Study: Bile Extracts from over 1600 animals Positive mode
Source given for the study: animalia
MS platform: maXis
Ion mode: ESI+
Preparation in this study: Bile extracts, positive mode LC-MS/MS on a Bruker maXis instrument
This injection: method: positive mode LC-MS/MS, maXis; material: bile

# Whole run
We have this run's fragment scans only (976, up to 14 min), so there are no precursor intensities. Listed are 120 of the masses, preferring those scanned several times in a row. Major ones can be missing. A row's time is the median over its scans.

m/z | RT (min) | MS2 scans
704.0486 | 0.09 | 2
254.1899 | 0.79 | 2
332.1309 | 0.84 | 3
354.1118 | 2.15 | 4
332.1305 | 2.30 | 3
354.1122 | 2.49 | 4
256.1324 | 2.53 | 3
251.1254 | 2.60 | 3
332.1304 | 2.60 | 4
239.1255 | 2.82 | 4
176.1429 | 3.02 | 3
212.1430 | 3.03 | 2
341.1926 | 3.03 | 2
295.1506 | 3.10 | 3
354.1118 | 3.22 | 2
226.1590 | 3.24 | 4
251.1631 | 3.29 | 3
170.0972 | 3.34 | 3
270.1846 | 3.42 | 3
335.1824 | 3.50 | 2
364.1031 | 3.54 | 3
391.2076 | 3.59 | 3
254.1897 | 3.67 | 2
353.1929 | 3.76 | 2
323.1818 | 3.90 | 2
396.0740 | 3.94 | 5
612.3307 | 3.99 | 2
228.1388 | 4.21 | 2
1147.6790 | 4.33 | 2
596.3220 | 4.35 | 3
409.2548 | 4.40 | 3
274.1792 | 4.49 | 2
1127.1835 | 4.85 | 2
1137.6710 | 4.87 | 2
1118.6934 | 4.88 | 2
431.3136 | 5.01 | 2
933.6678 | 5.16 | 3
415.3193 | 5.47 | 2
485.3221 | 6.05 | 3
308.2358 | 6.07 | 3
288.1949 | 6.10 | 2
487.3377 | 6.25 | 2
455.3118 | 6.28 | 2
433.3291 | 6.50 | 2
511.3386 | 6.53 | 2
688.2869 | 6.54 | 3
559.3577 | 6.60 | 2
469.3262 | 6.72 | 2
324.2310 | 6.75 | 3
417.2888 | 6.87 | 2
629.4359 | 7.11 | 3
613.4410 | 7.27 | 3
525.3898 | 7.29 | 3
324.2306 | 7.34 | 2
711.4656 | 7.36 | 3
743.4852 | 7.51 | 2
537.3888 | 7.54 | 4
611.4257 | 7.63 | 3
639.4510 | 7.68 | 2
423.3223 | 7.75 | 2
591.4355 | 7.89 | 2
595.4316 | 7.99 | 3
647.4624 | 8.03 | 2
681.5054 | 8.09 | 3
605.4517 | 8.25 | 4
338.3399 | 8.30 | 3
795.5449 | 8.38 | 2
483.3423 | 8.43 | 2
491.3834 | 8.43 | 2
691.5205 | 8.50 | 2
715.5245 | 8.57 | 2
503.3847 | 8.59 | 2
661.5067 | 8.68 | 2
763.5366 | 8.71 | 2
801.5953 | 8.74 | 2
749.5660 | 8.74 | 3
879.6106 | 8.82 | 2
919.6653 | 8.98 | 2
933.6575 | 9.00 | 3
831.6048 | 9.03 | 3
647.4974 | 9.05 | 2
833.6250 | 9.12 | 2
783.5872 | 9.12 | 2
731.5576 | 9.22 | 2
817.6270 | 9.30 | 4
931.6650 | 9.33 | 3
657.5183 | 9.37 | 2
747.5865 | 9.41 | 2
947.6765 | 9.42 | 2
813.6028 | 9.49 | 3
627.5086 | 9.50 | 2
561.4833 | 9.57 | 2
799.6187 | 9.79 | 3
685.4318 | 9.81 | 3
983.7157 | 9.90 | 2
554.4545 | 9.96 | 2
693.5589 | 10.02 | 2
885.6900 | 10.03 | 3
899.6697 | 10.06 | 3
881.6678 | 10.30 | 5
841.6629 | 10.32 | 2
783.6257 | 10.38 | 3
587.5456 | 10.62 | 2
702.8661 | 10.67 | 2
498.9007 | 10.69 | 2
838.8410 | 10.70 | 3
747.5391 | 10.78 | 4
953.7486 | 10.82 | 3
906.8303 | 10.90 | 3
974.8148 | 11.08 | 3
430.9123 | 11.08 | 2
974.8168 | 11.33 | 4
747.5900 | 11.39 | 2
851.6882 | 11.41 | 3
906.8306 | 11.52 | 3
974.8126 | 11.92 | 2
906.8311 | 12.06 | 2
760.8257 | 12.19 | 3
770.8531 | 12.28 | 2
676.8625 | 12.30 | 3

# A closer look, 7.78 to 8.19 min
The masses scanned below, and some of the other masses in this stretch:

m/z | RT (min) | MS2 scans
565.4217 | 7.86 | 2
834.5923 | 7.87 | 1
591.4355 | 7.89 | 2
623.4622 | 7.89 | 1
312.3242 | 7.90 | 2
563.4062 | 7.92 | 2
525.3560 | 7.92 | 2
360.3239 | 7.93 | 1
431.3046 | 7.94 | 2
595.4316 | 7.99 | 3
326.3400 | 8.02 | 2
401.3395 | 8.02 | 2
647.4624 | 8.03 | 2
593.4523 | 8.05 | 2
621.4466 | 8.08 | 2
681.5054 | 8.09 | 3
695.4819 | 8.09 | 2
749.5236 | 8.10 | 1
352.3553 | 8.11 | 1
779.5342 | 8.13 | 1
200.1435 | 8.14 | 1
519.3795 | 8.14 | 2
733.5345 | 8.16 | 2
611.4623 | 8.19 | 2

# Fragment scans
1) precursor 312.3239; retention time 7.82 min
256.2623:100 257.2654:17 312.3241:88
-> C20H42NO+; most likely C20H41NO as [M+H]+. No structure assigned.

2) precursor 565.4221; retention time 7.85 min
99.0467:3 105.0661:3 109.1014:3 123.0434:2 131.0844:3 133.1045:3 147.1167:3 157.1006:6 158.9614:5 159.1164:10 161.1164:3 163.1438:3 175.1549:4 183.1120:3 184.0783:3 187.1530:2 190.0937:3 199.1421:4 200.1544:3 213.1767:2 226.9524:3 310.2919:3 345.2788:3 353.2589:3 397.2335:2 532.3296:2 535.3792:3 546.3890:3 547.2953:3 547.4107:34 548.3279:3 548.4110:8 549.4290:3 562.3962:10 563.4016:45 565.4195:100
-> Neutral losses: H2O to 547.4107. Low-mass fragments fit 147.1167 C11H15+, 109.1014 C8H13+. No confident formula. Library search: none.

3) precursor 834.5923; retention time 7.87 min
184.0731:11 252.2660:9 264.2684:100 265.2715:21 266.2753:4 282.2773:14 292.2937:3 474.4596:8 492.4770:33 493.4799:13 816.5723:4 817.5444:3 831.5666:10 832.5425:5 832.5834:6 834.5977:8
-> C44H84NO13+; most likely C44H83NO13 as [M+H]+. No structure assigned. Class: Sphingolipids.

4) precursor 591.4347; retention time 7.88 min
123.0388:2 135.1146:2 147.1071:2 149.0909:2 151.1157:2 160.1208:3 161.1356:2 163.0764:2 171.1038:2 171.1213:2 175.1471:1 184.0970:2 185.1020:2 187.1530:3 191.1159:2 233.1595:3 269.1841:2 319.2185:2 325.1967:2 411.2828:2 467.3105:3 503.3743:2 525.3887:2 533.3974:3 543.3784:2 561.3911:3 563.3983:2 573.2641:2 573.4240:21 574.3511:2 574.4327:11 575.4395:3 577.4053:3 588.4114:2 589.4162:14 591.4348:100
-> Neutral losses: H2O to 573.4240. Best ion formula, uncertain: C34H59N2O6+.

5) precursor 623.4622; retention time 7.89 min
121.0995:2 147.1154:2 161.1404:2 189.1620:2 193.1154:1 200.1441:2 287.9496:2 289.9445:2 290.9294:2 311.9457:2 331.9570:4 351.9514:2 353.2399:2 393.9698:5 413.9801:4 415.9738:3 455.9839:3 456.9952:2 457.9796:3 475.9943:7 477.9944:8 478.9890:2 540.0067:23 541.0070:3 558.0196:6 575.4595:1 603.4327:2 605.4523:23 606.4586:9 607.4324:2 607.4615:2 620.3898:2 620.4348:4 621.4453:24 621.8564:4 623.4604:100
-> Neutral losses: H2O to 605.4523. Low-mass fragments fit 161.1404 C6H17N4O+. No confident formula. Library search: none.

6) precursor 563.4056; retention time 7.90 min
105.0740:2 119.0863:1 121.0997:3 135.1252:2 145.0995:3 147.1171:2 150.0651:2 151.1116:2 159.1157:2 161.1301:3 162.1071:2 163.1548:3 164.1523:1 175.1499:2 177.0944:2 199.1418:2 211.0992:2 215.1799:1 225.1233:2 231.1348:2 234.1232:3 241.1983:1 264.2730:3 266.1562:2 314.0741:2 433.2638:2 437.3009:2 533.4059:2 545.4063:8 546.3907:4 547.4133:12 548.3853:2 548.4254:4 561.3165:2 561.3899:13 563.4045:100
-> Low-mass fragments fit 163.1548 C6H19N4O+, 147.1171 C11H15+, 119.0863 C9H11+. No confident formula. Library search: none.

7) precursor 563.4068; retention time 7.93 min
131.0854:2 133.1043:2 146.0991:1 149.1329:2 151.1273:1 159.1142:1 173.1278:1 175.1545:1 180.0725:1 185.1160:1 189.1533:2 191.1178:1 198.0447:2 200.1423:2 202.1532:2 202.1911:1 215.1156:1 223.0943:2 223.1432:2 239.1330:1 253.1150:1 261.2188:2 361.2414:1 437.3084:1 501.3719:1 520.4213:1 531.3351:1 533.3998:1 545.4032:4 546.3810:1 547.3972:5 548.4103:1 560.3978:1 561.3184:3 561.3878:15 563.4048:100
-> Low-mass fragments fit 149.1329 C11H17+, 131.0854 C10H11+. No confident formula. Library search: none.

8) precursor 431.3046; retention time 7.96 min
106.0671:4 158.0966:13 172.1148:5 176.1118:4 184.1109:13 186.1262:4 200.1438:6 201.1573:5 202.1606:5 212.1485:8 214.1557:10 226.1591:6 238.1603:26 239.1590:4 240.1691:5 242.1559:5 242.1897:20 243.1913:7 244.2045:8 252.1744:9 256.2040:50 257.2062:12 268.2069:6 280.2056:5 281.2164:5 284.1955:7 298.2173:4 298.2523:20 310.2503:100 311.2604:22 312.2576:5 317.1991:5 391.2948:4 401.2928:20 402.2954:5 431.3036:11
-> Neutral losses: CH2O to 401.2928. Low-mass fragments fit 158.0966 C11H12N+. No confident formula. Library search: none.

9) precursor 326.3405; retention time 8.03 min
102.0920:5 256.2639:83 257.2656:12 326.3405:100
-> Assigned ions: 256.2639 C16H34NO+, 102.0920 C5H12NO+. C21H44NO+; most likely C21H43NO as [M+H]+. No structure assigned. Class: Fatty Acyls.
Chance of each structure for C21H43NO [M+H]+: 0.16 amylamine-C16:0, CCCCCCCCCCCCCCCC(=O)NCCCCC; 0.10 N-(3-methylbutyl)hexadecanamide, CCCCCCCCCCCCCCCC(=O)NCCC(C)C; 0.06 CCCCCCCCCCCCCCCC(=O)NCC(C)CC (in silico); 0.68 something else

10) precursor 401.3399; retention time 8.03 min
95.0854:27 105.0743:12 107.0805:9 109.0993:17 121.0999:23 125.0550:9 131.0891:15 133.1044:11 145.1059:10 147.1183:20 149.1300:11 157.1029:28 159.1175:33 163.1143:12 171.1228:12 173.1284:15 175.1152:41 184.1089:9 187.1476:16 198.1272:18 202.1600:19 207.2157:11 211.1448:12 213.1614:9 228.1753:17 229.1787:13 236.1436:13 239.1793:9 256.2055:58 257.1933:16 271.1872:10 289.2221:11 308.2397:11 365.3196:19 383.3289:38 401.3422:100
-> Neutral losses: H2O to 383.3289, 2 H2O to 365.3196. Assigned ions: 383.3289 C27H43O+, 365.3196 C27H41+, 187.1476 C14H19+, 159.1175 C12H15+, 121.0999 C9H13+, 95.0854 C7H11+. Ion formula C27H45O2+; adduct and structure open. Some main peaks are unassigned, so the spectrum may be mixed.

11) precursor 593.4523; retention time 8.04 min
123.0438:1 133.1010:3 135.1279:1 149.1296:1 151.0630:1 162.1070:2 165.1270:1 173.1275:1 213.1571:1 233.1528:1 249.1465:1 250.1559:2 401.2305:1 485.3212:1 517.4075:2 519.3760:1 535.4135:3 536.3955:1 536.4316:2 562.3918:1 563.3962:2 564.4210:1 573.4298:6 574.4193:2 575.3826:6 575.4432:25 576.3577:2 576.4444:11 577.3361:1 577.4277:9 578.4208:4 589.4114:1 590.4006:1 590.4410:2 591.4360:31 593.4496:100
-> Neutral losses: H2O to 575.4432. Low-mass fragments fit 133.1010 C10H13+. Tentative formulas, best first: C34H61N2O6+, score 0.32. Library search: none.

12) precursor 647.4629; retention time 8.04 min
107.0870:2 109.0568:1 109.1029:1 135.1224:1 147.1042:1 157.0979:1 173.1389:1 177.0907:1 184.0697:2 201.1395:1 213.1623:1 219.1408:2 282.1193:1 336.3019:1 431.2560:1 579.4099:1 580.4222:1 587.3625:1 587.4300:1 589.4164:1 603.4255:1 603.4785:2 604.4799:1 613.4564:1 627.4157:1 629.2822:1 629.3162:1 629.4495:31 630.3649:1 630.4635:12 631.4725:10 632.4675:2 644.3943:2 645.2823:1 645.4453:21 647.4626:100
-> Neutral losses: H2O to 629.4495. Tentative formulas, best first: C34H67N2O7S+, score 0.35. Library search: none.

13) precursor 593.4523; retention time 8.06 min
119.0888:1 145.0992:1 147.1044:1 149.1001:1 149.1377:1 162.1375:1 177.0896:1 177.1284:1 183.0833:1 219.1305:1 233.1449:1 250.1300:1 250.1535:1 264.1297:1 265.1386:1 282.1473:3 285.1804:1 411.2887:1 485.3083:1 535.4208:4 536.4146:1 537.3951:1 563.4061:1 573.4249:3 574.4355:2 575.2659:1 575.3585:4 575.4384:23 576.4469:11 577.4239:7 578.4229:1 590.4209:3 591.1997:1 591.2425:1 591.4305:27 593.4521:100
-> Neutral losses: H2O to 575.4384. Tentative formulas, best first: C34H61N2O6+, score 0.82. If right, neutral C34H60N2O6, [M+H]+. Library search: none.

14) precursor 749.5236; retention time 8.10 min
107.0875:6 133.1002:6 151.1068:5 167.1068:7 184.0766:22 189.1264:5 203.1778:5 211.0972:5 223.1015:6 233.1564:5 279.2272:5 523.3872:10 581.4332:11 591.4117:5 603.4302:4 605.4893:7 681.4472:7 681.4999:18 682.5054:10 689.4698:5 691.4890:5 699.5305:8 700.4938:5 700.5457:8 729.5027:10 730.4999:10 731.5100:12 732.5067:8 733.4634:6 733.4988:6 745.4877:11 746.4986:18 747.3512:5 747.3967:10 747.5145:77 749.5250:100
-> Neutral losses: H2O to 731.5100. Tentative formulas, best first: C49H69N2O4+, score 0.14. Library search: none.

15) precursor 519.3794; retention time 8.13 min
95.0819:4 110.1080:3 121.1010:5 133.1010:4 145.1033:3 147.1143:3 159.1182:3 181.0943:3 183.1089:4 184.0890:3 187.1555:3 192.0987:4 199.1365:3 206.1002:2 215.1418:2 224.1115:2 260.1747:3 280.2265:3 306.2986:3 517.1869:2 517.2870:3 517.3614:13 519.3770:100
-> Low-mass fragments fit 133.1010 C10H13+, 121.1010 C9H13+. No confident formula. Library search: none.

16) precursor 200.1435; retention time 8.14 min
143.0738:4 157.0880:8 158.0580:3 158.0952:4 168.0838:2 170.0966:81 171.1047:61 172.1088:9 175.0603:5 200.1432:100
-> Assigned ions: 170.0966 C12H12N+, 158.0952 C11H12N+. C14H18N+; most likely C14H17N as [M+H]+. No structure assigned. Class: Quinolines and derivatives.

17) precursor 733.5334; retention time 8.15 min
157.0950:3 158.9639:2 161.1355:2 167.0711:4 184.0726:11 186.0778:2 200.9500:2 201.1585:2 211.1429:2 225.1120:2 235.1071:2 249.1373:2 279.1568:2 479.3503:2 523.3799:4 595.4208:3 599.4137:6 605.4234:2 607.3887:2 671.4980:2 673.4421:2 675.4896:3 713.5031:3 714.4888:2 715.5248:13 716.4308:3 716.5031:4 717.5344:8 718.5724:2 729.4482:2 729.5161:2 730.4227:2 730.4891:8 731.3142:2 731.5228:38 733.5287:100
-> Neutral losses: NH3 to 716.5031, H2O to 715.5248. Tentative formulas, best first: C40H74N2NaO8+, score 0.30. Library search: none.

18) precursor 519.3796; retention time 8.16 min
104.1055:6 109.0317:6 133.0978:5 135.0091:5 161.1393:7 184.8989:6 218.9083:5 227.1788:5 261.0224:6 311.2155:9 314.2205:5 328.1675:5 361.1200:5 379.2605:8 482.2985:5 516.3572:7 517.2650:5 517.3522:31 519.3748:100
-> Low-mass fragments fit 161.1393 C6H17N4O+, 104.1055 C5H14NO+. Possible markers: 104.1055 (choline). No confident formula. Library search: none.

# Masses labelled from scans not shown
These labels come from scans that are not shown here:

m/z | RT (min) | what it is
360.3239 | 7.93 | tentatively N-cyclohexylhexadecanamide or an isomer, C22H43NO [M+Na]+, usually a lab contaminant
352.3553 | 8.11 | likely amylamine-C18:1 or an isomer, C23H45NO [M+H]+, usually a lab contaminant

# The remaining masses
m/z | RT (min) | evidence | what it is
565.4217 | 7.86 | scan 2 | unassigned
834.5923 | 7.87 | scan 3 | probably C44H83NO13 [M+H]+
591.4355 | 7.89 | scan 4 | tentatively C34H59N2O6+
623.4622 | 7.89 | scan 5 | unassigned
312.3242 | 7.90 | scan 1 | probably C20H41NO [M+H]+
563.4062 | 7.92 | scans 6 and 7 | unassigned
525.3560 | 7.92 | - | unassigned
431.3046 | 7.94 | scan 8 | unassigned
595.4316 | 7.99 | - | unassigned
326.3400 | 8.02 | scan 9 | probably C21H43NO [M+H]+
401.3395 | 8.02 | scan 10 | probably C27H45O2+ (the spectrum may be mixed)
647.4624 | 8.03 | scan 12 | unassigned
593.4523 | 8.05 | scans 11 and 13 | unassigned
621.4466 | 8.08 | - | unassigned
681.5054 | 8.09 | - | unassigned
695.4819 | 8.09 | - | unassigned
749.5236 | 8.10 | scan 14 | unassigned
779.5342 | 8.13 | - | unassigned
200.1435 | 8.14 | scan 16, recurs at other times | probably C14H17N [M+H]+ (perhaps background, or a peak's tail)
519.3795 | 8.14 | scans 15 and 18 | unassigned
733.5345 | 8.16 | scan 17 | unassigned
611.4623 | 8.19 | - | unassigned